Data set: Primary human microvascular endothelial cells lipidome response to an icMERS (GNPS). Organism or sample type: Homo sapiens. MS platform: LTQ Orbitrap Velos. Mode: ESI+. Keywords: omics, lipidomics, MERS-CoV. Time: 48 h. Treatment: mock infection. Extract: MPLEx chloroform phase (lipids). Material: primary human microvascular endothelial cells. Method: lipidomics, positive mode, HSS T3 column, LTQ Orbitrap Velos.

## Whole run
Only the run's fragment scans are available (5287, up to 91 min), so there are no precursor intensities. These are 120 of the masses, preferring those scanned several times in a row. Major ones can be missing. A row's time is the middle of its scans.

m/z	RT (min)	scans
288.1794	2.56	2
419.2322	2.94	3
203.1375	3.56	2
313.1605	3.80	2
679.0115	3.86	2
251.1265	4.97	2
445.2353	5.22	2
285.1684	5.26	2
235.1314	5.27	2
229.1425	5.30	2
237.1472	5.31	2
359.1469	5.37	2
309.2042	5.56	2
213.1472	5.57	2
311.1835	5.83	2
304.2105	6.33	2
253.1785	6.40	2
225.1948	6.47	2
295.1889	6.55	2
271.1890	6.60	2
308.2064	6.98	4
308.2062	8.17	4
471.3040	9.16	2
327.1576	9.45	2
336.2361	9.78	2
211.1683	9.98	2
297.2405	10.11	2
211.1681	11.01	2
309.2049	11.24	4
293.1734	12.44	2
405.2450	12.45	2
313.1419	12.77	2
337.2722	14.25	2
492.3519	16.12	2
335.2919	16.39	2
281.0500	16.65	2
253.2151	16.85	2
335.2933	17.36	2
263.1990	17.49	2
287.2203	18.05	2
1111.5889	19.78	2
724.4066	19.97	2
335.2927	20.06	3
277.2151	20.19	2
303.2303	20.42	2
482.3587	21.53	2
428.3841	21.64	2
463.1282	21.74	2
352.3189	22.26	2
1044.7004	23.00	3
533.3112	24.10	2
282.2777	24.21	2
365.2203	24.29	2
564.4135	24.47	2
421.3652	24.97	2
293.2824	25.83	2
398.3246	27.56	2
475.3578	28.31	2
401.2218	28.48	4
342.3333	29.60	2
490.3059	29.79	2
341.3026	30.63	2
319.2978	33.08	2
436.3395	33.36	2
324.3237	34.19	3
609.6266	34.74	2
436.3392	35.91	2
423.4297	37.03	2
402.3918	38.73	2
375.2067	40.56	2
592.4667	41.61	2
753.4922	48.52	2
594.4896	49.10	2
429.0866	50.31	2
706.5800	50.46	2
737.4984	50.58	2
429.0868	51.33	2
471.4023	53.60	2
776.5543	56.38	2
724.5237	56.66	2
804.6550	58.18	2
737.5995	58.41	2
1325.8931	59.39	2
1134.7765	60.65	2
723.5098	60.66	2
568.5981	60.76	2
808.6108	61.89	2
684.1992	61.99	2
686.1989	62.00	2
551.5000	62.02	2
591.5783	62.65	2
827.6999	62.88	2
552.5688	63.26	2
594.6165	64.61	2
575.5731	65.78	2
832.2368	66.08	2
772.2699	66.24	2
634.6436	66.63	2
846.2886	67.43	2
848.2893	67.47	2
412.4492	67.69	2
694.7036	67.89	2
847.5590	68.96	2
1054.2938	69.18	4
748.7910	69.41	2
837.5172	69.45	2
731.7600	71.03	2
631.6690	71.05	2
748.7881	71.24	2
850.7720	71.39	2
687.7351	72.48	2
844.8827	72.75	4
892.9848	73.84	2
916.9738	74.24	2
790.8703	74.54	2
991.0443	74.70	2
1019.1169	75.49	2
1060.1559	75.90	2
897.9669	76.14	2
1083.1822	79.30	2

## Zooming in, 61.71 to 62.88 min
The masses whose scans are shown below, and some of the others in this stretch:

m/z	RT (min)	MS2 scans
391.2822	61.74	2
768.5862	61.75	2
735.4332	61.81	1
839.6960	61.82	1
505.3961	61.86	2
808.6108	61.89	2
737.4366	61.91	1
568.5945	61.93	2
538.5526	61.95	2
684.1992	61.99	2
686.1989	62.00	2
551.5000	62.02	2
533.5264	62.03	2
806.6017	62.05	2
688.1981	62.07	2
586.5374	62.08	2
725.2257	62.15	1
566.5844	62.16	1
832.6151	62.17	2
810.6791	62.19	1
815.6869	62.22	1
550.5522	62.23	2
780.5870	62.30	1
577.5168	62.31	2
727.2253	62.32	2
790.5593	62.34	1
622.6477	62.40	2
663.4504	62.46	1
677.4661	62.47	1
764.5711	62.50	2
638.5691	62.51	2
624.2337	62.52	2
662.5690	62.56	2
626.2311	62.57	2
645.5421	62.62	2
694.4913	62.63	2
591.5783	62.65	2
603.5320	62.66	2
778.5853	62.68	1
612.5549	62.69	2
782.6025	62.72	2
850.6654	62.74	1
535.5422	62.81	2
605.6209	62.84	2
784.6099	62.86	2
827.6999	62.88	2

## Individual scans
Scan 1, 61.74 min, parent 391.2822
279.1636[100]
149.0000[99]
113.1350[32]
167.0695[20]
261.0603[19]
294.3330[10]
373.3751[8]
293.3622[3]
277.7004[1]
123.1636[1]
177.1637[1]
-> C24H39O4+; most likely C24H38O4 as [M+H]+. No structure assigned. Some main peaks are unassigned, so the spectrum may be mixed.

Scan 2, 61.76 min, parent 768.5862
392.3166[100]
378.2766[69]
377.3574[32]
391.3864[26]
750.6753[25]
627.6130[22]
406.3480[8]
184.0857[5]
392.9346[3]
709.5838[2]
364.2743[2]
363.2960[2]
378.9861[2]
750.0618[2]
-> Tentative composition C44H83NO7P+.

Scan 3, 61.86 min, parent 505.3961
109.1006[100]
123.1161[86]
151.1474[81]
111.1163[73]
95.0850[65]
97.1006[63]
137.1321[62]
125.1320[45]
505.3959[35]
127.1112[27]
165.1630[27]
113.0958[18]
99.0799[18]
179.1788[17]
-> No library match. Ranked ion formulas (unconfirmed): C30H53N2O4+ 0.38. Small ions: 165.1630 C12H21+, 151.1474 C11H19+, 137.1321 C10H17+, 127.1112 C8H15O+, 125.1320 C9H17+, 123.1161 C9H15+, 113.0958 C7H13O+, 111.1163 C8H15+, 109.1006 C8H13+, 99.0799 C6H11O+, 97.1006 C7H13+, 95.0850 C7H11+.

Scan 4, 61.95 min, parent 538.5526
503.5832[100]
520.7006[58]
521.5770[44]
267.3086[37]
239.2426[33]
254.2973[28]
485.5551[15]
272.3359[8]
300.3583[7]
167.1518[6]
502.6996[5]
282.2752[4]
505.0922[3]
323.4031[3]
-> Ion formula C35H72NO2+; adduct and structure open. This scan alone may not settle the call. Some main peaks are unassigned, so the spectrum may be mixed.

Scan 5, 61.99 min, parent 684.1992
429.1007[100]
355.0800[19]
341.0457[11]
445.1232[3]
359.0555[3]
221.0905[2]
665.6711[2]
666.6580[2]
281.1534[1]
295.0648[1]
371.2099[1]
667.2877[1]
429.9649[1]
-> Reads as siloxane background ion. This scan alone may not settle the call. (p = 0.93)

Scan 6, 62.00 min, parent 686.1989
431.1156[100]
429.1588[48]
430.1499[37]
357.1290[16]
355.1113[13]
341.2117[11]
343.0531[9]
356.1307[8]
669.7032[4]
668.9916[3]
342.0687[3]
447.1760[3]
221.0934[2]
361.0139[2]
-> Reads as siloxane background ion. This scan alone may not settle the call. (p = 0.93)

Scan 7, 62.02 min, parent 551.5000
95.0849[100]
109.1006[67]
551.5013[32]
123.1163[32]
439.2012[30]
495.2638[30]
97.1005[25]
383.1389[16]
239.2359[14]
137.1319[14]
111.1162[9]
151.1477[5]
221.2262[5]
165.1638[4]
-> Ion formula C35H67O4+; adduct and structure open. (p = 1.00). Likely class: Glycerolipids.
Peak formulas, by exact mass:
551.5013 C35H67O4+ precursor
239.2359 C16H31O+
221.2262 C16H29+
151.1477 C11H19+
137.1319 C10H17+
123.1163 C9H15+
111.1162 C8H15+
109.1006 C8H13+
97.1005 C7H13+
95.0849 C7H11+

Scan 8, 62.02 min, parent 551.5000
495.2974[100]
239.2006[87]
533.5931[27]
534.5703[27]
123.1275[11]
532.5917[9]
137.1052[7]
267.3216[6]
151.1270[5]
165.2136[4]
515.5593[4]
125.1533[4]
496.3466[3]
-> Ion formula C35H67O4+; adduct and structure open. This scan alone may not settle the call.

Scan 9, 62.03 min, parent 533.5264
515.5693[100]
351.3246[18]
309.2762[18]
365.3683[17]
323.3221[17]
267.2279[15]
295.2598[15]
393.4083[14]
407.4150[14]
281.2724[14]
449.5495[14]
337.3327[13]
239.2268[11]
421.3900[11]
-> Tentative composition C36H69O2+. Some main peaks are unassigned, so the spectrum may be mixed.

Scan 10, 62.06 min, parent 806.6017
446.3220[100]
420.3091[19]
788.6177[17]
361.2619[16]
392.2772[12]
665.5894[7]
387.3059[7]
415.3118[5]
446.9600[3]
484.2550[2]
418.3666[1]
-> Tentative composition C47H85NO7P+. This scan alone may not settle the call.

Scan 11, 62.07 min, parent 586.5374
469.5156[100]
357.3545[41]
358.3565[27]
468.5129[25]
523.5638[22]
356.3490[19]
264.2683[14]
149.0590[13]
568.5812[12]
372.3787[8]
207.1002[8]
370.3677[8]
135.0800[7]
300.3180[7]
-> Tentative composition C35H72NO5+.

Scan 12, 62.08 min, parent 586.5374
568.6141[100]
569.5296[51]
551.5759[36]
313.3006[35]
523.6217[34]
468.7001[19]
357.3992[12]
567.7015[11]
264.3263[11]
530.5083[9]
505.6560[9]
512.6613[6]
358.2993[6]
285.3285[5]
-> Tentative composition C35H72NO5+. This scan alone may not settle the call. Some main peaks are unassigned, so the spectrum may be mixed.

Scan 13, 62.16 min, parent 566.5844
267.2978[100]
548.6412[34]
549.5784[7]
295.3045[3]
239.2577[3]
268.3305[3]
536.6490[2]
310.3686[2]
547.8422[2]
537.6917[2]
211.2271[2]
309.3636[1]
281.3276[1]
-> Tentative composition C37H76NO2+. This scan alone may not settle the call.

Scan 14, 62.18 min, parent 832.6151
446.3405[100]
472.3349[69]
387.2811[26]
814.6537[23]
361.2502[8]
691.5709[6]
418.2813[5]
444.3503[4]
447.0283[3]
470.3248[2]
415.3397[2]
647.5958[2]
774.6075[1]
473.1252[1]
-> Tentative composition C49H87NO7P+. (p = 0.76).
Peak formulas, by exact mass:
446.3405 C31H44NO+

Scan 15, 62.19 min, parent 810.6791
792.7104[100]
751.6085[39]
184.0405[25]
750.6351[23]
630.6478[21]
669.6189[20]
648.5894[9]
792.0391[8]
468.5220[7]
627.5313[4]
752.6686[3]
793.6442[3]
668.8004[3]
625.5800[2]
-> Tentative composition C48H92NO8+. This scan alone may not settle the call.

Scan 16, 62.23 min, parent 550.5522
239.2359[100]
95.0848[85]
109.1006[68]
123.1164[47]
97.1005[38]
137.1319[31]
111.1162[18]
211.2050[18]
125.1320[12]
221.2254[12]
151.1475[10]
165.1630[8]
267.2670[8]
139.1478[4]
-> Tentative composition C36H72NO2+. This ion alone may not settle the call. (p = 0.51).
Peak formulas, by exact mass:
267.2670 C18H35O+
239.2359 C16H31O+
221.2254 C16H29+
211.2050 C14H27O+
165.1630 C12H21+
151.1475 C11H19+
139.1478 C10H19+
137.1319 C10H17+
125.1320 C9H17+
123.1164 C9H15+
111.1162 C8H15+
109.1006 C8H13+
97.1005 C7H13+
95.0848 C7H11+

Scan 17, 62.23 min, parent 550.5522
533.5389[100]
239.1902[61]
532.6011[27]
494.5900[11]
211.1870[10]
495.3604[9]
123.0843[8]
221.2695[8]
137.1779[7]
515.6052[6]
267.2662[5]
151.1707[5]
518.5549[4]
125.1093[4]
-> Tentative composition C36H72NO2+. This scan alone may not settle the call.

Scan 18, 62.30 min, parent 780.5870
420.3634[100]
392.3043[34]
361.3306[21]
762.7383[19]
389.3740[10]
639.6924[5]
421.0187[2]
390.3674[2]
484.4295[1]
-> Tentative composition C45H83NO7P+.

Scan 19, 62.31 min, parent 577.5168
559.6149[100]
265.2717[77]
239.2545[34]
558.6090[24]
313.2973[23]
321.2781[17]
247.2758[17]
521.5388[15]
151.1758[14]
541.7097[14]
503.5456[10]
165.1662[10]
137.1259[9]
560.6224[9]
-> Ion formula C37H69O4+; adduct and structure open. This scan alone may not settle the call.

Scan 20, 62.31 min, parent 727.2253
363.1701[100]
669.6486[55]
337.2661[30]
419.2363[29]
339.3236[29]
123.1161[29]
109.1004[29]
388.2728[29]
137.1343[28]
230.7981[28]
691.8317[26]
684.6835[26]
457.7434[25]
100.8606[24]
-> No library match. No formula scored well. Small ions: 123.1161 C9H15+, 109.1004 C8H13+.

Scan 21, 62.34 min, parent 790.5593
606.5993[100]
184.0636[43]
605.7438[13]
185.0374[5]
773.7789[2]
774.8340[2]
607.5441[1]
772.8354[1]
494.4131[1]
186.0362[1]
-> Tentative composition C42H81NO10P+. This scan alone may not settle the call.

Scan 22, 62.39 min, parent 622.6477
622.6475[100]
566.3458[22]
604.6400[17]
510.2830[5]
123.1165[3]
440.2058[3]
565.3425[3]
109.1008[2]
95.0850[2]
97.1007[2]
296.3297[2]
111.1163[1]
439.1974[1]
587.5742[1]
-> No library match. No formula scored well. Neutral losses: H2O to 604.6400. Small ions: 123.1165 C9H15+, 111.1163 C8H15+, 109.1008 C8H13+, 97.1007 C7H13+, 95.0850 C7H11+.

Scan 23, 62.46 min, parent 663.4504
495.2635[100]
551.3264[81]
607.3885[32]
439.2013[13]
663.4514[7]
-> Likely Tris(2,4-di-tert-butylphenyl)phosphate, CC(C)(C)c1ccc(OP(=O)(Oc2ccc(C(C)(C)C)cc2C(C)(C)C)Oc2ccc(C(C)(C)C)cc2C(C)(C)C)c(C(C)(C)C)c1 or a close isomer (C42H63O4P, [M+H]+). (p = 0.75). Likely class: Organic phosphoric acids and derivatives.
Peak formulas, by exact mass:
663.4514 C42H64O4P+ precursor
607.3885 C38H56O4P+ loss of C4H8
551.3264 C34H48O4P+
495.2635 C30H40O4P+
439.2013 C26H32O4P+
Chance of each structure for C42H63O4P [M+H]+:
Tris(2,4-di-tert-butylphenyl)phosphate, CC(C)(C)c1ccc(OP(=O)(Oc2ccc(C(C)(C)C)cc2C(C)(C)C)Oc2ccc(C(C)(C)C)cc2C(C)(C)C)c(C(C)(C)C)c1: 40%
tris(3,5-ditert-butylphenyl) phosphate, CC(C)(C)c1cc(OP(=O)(Oc2cc(C(C)(C)C)cc(C(C)(C)C)c2)Oc2cc(C(C)(C)C)cc(C(C)(C)C)c2)cc(C(C)(C)C)c1: 4%
other: 56%

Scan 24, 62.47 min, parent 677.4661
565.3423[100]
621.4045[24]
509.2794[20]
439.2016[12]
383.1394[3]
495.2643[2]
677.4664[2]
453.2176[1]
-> Tentative composition C43H66O4P+. (p = 0.52).
Peak formulas, by exact mass:
677.4664 C43H66O4P+ precursor
621.4045 C39H58O4P+ loss of C4H8
565.3423 C35H50O4P+
509.2794 C31H42O4P+
439.2016 C26H32O4P+

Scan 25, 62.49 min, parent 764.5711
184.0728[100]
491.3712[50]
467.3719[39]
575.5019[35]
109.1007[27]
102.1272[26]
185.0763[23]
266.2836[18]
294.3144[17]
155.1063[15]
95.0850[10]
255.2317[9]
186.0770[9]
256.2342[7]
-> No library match. No formula scored well. Small ions: 155.1063 C9H15O2+, 109.1007 C8H13+, 102.1272 C6H16N+, 95.0850 C7H11+.

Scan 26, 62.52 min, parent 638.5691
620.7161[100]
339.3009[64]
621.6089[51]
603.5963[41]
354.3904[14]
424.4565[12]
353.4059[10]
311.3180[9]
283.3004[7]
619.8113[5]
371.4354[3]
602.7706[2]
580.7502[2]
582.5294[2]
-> Tentative composition C39H76NO5+. This scan alone may not settle the call. Some main peaks are unassigned, so the spectrum may be mixed.

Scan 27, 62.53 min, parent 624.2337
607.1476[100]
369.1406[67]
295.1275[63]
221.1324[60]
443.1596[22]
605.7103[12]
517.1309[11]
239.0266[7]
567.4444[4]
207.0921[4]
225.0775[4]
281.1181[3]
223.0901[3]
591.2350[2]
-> Reads as siloxane background ion. This scan alone may not settle the call. (p = 0.93)

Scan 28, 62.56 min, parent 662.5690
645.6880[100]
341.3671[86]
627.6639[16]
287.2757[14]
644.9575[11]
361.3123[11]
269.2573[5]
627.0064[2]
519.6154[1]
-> Tentative composition C41H76NO5+. This scan alone may not settle the call. Some main peaks are unassigned, so the spectrum may be mixed.

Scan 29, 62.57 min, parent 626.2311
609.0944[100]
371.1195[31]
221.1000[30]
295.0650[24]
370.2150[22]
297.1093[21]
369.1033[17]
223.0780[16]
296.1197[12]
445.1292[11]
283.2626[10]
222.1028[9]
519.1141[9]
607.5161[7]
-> Reads as siloxane background ion. This scan alone may not settle the call. (p = 0.93)

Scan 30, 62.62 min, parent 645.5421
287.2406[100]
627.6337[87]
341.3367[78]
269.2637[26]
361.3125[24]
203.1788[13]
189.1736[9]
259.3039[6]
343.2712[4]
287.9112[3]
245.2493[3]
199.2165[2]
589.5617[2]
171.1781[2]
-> Ion formula C41H73O5+; adduct and structure open. This scan alone may not settle the call. Some main peaks are unassigned, so the spectrum may be mixed.

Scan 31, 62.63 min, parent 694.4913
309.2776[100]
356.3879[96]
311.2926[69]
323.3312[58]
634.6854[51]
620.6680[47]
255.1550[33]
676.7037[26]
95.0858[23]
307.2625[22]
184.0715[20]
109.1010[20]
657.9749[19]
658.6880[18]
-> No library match. No formula scored well. Small ions: 109.1010 C8H13+, 95.0858 C7H11+.

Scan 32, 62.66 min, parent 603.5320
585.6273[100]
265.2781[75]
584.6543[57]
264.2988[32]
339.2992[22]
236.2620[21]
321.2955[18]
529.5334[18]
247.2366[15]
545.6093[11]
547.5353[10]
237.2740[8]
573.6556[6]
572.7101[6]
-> Tentative composition C39H71O4+.

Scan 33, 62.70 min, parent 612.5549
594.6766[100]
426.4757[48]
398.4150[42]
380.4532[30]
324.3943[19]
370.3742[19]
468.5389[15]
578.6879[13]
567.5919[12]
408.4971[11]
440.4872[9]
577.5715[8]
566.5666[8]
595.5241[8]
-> Tentative composition C37H74NO5+. This scan alone may not settle the call.

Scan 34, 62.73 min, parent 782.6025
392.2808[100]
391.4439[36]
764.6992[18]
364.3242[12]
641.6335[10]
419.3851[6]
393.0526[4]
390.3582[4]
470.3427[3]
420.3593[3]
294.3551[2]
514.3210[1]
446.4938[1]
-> Tentative composition C45H85NO7P+. This scan alone may not settle the call. (p = 0.80).
Peak formulas, by exact mass:
419.3851 C28H51O2+

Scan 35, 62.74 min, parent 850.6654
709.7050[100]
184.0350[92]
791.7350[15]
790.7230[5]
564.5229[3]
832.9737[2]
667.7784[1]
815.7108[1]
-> Tentative composition C50H93NO7P+. This scan alone may not settle the call.

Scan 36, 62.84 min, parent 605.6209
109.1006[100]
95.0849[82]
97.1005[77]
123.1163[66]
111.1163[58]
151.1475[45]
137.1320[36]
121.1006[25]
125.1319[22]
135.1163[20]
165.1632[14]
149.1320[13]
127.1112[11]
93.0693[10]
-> C41H81O2+; most likely C41H80O2 as [M+H]+. No structure assigned. (p = 0.77).
Peak formulas, by exact mass:
165.1632 C12H21+
151.1475 C11H19+
149.1320 C11H17+
137.1320 C10H17+
135.1163 C10H15+
127.1112 C8H15O+
125.1319 C9H17+
123.1163 C9H15+
121.1006 C9H13+
111.1163 C8H15+
109.1006 C8H13+
97.1005 C7H13+
95.0849 C7H11+
93.0693 C7H9+

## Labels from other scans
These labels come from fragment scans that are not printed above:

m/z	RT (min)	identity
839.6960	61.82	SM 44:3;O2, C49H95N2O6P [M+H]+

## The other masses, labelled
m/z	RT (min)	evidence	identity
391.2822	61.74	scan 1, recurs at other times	probably C24H38O4 [M+H]+ (the spectrum may be mixed) (perhaps background, or a peak's tail)
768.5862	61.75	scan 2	tentatively C44H83NO7P+
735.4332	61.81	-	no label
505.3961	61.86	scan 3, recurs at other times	no label (perhaps background, or a peak's tail)
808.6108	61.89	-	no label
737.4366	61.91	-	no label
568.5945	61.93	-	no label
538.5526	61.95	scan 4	probably C35H72NO2+ (the spectrum may be mixed)
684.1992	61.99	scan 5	probably a siloxane background ion
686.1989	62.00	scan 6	probably a siloxane background ion
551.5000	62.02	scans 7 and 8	C35H67O4+
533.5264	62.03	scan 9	tentatively C36H69O2+ (the spectrum may be mixed)
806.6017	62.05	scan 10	tentatively C47H85NO7P+
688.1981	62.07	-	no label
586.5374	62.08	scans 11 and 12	tentatively C35H72NO5+
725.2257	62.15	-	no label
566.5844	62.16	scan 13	tentatively C37H76NO2+
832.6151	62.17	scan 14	tentatively C49H87NO7P+
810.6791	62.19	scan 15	tentatively C48H92NO8+
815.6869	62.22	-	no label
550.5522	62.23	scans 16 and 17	tentatively C36H72NO2+
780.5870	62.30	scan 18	tentatively C45H83NO7P+
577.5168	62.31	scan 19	probably C37H69O4+
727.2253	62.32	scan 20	no label
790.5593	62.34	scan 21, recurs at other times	tentatively C42H81NO10P+ (perhaps background, or a peak's tail)
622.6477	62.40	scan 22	no label
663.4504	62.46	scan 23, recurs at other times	likely Tris(2,4-di-tert-butylphenyl)phosphate or an isomer, C42H63O4P [M+H]+, usually a lab contaminant (perhaps background, or a peak's tail)
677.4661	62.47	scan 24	tentatively C43H66O4P+
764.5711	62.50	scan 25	no label
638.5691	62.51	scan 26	tentatively C39H76NO5+ (the spectrum may be mixed)
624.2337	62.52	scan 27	probably a siloxane background ion
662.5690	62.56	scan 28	tentatively C41H76NO5+ (the spectrum may be mixed)
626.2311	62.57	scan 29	probably a siloxane background ion
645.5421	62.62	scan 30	probably C41H73O5+ (the spectrum may be mixed)
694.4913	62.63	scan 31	no label
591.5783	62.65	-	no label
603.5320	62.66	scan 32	tentatively C39H71O4+
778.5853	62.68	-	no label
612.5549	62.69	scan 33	tentatively C37H74NO5+
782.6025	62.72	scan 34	tentatively C45H85NO7P+
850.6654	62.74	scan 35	tentatively C50H93NO7P+
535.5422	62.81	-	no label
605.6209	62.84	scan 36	probably C41H80O2 [M+H]+
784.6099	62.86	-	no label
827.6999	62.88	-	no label